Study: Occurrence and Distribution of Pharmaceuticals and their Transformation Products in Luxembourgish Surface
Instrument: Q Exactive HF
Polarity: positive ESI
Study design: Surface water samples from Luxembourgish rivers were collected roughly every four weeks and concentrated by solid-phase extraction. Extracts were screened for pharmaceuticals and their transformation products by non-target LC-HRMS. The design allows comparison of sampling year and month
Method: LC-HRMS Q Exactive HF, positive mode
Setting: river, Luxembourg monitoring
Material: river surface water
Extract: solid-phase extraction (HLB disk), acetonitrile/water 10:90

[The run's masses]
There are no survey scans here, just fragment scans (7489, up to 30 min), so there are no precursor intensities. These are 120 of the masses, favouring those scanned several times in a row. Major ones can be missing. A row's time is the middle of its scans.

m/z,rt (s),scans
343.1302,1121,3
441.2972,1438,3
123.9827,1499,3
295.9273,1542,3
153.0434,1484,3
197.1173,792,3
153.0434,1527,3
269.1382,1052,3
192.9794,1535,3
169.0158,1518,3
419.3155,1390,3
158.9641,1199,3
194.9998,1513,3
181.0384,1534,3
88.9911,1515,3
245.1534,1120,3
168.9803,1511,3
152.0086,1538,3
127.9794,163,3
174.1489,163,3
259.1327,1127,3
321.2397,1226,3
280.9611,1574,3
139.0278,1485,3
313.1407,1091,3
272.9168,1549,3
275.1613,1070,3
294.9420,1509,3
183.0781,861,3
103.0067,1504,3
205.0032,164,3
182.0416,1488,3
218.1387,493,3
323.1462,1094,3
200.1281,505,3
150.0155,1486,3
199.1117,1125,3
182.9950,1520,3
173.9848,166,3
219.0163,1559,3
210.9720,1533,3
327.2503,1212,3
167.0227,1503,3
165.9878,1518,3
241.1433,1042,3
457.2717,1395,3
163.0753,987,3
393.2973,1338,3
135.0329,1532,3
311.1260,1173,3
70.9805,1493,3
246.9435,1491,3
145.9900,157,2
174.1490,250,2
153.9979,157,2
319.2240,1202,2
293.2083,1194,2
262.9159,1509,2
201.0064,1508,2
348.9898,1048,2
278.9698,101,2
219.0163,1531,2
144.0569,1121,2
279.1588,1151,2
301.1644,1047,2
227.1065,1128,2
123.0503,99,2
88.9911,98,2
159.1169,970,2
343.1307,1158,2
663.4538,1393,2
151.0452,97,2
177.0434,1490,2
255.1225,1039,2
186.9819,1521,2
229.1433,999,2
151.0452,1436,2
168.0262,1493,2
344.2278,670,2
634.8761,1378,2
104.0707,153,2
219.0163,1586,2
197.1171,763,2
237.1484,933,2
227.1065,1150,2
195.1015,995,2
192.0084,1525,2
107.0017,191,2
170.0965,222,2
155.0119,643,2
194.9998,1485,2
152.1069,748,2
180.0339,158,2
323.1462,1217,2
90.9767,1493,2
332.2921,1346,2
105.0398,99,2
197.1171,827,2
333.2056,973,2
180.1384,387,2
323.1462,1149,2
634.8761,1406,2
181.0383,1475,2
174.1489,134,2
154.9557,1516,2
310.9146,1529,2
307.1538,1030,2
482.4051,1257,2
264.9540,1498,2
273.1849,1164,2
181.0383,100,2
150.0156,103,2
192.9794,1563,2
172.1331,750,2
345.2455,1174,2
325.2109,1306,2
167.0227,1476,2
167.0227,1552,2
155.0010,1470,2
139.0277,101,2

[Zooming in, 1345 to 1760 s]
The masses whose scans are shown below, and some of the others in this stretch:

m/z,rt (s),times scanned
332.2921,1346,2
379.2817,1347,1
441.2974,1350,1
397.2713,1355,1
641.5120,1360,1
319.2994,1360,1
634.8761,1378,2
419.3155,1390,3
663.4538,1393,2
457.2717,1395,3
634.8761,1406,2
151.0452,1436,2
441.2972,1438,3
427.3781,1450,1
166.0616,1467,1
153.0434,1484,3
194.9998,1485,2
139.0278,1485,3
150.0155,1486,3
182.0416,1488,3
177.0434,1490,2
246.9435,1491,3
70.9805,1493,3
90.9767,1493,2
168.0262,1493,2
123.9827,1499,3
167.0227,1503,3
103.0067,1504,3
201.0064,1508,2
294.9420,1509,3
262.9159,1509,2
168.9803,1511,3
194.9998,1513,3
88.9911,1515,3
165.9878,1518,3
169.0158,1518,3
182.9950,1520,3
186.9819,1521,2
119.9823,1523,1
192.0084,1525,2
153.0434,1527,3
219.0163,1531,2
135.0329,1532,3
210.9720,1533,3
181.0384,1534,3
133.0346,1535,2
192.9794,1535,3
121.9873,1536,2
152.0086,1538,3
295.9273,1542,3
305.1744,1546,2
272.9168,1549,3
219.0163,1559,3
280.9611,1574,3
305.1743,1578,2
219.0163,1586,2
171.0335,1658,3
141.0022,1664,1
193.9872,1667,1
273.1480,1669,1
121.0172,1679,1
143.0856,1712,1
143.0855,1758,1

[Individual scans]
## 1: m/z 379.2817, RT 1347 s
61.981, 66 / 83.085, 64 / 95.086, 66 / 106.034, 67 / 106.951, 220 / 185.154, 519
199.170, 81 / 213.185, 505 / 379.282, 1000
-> Likely formula C21H40O4 ([M+Na]+, ion C21H40NaO4+).
Possible structures for C21H40O4 [M+Na]+ (probability):
3-octanoyloxypropyl decanoate, CCCCCCCCCC(=O)OCCCOC(=O)CCCCCCC 0.45
1-octanoyloxypropan-2-yl decanoate, CCCCCCCCCC(=O)OC(C)COC(=O)CCCCCCC 0.21
2-octanoyloxypropyl decanoate, CCCCCCCCCC(=O)OCC(C)OC(=O)CCCCCCC 0.12
not listed 0.22
Assigned peaks:
m/z 83.085 C6H11+
m/z 95.086 C7H11+
m/z 185.154 C11H21O2+
m/z 199.170 C12H23O2+
m/z 213.185 C13H25O2+
m/z 379.282 C21H40NaO4+ (precursor)

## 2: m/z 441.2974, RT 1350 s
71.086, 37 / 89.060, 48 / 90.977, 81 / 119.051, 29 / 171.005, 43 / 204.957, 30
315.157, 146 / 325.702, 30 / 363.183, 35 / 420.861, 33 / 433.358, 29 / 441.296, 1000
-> [M+Na]+ of C26H42O4; a weak lead is Diisononyl phthalate, CC(C)CCCCCCOC(=O)c1ccccc1C(=O)OCCCCCCC(C)C or something close to it.
Assigned peaks:
m/z 71.086 C5H11+
m/z 315.157 C17H24NaO4+
m/z 441.296 C26H42NaO4+ (precursor)

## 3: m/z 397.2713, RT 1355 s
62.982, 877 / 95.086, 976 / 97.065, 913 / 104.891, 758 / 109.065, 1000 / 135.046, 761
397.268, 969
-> [M+Na]+ of C24H38O3; a weak lead is CCCCCCC=CCCCCCCCCCC1=CC(=O)C=C(OC)C1=O or something close to it.
Assigned peaks:
m/z 95.086 C7H11+
m/z 97.065 C6H9O+
m/z 109.065 C7H9O+
m/z 397.268 C24H38NaO3+ (precursor)

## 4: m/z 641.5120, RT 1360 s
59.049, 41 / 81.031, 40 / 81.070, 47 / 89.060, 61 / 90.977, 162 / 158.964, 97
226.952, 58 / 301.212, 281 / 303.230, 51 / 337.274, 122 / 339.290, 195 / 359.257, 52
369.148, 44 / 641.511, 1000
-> Small ions: 89.060 C4H9O2+, 81.070 C6H9+, 59.049 C3H7O+.

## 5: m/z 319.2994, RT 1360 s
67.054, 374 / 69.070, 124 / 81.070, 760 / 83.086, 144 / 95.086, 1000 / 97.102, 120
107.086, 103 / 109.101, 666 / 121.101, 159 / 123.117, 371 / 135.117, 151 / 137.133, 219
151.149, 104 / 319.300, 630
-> Composition C22H39O+; not identified further.
Assigned peaks:
m/z 67.054 C5H7+
m/z 69.070 C5H9+
m/z 81.070 C6H9+
m/z 83.086 C6H11+
m/z 95.086 C7H11+
m/z 97.102 C7H13+
m/z 107.086 C8H11+
m/z 109.101 C8H13+
m/z 121.101 C9H13+
m/z 123.117 C9H15+
m/z 135.117 C10H15+
m/z 137.133 C10H17+
m/z 151.149 C11H19+
m/z 319.300 C22H39O+ (precursor)

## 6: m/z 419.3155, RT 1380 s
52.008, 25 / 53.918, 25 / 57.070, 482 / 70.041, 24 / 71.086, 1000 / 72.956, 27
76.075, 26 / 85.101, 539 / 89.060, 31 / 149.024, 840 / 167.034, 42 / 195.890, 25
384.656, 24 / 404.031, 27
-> Precursor ion composition C26H43O4+; no structure assigned.
Assigned peaks:
m/z 57.070 C4H9+
m/z 71.086 C5H11+
m/z 85.101 C6H13+
m/z 149.024 C8H5O3+
m/z 167.034 C8H7O4+

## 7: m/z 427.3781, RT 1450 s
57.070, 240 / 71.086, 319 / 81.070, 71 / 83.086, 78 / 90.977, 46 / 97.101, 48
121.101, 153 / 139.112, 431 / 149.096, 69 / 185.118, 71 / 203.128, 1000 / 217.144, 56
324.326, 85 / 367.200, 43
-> Likely formula C26H50O4 ([M+H]+, ion C26H51O4+).
Assigned peaks:
m/z 57.070 C4H9+
m/z 71.086 C5H11+
m/z 81.070 C6H9+
m/z 83.086 C6H11+
m/z 97.101 C7H13+
m/z 121.101 C9H13+
m/z 139.112 C9H15O+
m/z 149.096 C10H13O+
m/z 185.118 C10H17O3+
m/z 203.128 C10H19O4+
m/z 217.144 C11H21O4+

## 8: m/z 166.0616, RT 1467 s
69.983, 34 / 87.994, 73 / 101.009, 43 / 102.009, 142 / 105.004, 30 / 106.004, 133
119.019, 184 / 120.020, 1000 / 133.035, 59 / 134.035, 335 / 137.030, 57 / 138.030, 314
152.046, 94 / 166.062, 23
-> Likely formula C7H7N3O2 ([M+H]+, ion C7H8N3O2+).
Assigned peaks:
m/z 106.004 C4N3O+
m/z 134.035 C6H4N3O+
m/z 138.030 C5H4N3O2+
m/z 152.046 C6H6N3O2+
m/z 166.062 C7H8N3O2+ (precursor)

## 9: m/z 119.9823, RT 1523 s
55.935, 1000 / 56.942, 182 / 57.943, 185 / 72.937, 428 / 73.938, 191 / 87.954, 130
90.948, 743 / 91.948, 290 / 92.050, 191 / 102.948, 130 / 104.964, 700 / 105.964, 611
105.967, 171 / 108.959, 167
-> Likely inorganic or metal-containing ion.

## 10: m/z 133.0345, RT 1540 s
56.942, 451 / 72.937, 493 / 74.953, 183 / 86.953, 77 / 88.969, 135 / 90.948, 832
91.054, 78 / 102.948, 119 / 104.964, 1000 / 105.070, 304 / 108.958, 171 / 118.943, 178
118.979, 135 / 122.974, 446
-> No annotation.

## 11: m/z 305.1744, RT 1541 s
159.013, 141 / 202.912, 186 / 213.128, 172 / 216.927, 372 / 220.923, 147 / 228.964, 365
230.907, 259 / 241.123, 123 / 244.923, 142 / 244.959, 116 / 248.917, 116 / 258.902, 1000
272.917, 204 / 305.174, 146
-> Tentative composition C18H25O4+. This spectrum alone may not be enough to confirm it. Some main peaks are unassigned, so the spectrum may be mixed.

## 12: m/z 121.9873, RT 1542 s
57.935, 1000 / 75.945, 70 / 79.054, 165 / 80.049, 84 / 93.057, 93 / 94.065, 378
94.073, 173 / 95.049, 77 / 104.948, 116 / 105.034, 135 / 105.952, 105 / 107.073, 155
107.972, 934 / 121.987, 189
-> Likely inorganic or metal-containing ion. A better scan would help confirm this.

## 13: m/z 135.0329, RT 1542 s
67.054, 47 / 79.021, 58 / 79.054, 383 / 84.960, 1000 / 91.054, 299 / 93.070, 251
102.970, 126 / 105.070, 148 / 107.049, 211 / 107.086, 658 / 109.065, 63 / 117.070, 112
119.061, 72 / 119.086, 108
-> Likely calcium adduct ion: CaC3H11O3+. A better scan would help confirm this.

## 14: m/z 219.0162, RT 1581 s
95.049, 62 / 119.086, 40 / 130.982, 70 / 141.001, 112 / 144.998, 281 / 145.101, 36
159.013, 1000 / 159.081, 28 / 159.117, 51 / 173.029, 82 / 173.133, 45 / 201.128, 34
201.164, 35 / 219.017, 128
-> No confident match or formula.

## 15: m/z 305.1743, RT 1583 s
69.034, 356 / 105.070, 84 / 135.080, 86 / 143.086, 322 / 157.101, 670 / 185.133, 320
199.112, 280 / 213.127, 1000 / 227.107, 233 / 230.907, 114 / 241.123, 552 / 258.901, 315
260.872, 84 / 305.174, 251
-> Composition C18H25O4+; not identified further. A better scan would help confirm this.
Assigned peaks:
m/z 69.034 C4H5O+
m/z 105.070 C8H9+
m/z 135.080 C9H11O+
m/z 143.086 C11H11+
m/z 157.101 C12H13+
m/z 185.133 C14H17+
m/z 199.112 C14H15O+
m/z 213.127 C15H17O+
m/z 227.107 C15H15O2+
m/z 241.123 C16H17O2+
m/z 305.174 C18H25O4+ (precursor)

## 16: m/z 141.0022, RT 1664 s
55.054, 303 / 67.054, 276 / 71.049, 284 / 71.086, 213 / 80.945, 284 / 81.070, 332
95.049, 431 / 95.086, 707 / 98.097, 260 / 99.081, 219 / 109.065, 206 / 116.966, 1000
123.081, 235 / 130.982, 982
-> No confident match or formula.

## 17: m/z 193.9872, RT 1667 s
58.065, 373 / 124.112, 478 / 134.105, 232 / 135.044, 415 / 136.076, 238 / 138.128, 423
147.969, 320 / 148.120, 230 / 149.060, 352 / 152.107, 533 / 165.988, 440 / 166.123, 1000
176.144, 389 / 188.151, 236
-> Unknown.

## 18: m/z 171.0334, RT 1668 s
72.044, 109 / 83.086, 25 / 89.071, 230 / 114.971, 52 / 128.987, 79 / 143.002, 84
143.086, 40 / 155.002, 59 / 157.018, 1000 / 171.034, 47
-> Likely calcium adduct ion: CaC7H10NNa+.

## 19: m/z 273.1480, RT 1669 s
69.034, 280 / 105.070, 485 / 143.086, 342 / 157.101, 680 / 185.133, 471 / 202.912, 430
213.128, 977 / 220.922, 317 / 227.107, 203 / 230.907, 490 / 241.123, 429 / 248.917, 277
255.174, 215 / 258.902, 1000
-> Tentative composition C17H21O3+.
Assigned peaks:
m/z 69.034 C4H5O+
m/z 105.070 C8H9+
m/z 143.086 C11H11+
m/z 157.101 C12H13+
m/z 185.133 C14H17+
m/z 213.128 C15H17O+
m/z 227.107 C15H15O2+
m/z 241.123 C16H17O2+

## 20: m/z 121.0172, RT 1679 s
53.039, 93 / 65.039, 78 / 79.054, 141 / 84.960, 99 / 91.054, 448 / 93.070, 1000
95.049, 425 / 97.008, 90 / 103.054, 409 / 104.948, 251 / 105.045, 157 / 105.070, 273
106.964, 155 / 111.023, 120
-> No confident match or formula.

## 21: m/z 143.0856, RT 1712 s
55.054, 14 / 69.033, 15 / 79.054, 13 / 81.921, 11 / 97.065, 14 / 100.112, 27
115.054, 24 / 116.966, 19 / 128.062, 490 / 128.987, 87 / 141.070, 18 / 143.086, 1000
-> Composition C11H11+; not identified further.
Assigned peaks:
m/z 115.054 C9H7+
m/z 128.062 C10H8+•
m/z 143.086 C11H11+ (precursor)

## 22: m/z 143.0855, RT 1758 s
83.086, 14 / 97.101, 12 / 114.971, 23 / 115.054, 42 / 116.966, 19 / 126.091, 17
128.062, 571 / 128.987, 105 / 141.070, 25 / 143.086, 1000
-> Composition C11H11+; not identified further.
Assigned peaks:
m/z 115.054 C9H7+
m/z 128.062 C10H8+•
m/z 143.086 C11H11+ (precursor)

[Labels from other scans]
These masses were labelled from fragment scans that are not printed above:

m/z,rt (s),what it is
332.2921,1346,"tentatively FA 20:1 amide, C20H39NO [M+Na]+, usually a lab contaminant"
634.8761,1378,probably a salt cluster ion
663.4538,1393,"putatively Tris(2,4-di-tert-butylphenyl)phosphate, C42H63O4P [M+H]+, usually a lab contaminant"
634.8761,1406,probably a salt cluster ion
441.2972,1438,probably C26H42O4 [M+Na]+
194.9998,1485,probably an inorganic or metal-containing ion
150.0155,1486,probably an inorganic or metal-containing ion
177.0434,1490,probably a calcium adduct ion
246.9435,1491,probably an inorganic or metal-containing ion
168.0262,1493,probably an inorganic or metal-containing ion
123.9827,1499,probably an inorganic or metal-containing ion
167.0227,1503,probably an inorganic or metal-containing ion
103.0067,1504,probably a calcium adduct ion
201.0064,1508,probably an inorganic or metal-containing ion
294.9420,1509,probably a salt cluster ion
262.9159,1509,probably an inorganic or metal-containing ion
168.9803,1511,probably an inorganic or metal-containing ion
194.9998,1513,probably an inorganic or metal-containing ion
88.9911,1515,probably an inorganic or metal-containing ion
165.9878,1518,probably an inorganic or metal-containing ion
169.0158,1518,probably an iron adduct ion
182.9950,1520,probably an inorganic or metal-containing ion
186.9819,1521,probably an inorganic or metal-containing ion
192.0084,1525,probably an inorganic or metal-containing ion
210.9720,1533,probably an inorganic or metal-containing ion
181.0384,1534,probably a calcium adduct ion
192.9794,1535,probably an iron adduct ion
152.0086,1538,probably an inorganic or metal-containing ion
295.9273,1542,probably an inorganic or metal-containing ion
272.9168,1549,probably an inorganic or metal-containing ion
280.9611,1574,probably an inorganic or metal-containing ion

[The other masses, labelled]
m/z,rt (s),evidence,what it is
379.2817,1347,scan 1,probably C21H40O4 [M+Na]+
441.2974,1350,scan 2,"tentatively Diisononyl phthalate or an isomer, C26H42O4 [M+Na]+, usually a lab contaminant"
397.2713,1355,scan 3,"tentatively CCCCCCC=CCCCCCCCCCC1=CC(=O)C=C(OC)C1=O or an isomer, C24H38O3 [M+Na]+"
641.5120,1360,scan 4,not assigned
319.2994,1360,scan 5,C22H39O+
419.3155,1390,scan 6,C26H43O4+
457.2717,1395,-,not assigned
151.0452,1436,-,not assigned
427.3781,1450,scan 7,probably C26H50O4 [M+H]+
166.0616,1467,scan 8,probably C7H7N3O2 [M+H]+
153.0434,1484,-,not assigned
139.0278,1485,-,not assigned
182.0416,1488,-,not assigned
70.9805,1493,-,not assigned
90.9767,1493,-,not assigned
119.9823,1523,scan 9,probably an inorganic or metal-containing ion
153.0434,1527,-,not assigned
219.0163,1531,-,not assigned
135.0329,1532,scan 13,probably a calcium adduct ion
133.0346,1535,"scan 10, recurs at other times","not assigned (perhaps background, or a peak's tail)"
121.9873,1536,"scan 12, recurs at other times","probably an inorganic or metal-containing ion (perhaps background, or a peak's tail)"
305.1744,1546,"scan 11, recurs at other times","tentatively C18H25O4+ (the spectrum may be mixed) (perhaps background, or a peak's tail)"
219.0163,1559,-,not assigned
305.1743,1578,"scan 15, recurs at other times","probably C18H25O4+ (perhaps background, or a peak's tail)"
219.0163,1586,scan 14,not assigned
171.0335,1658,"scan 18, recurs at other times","probably a calcium adduct ion (perhaps background, or a peak's tail)"
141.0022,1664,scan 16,not assigned
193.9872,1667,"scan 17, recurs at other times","not assigned (perhaps background, or a peak's tail)"
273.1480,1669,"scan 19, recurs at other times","tentatively C17H21O3+ (perhaps background, or a peak's tail)"
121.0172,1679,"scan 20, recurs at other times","not assigned (perhaps background, or a peak's tail)"
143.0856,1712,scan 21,C11H11+
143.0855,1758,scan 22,C11H11+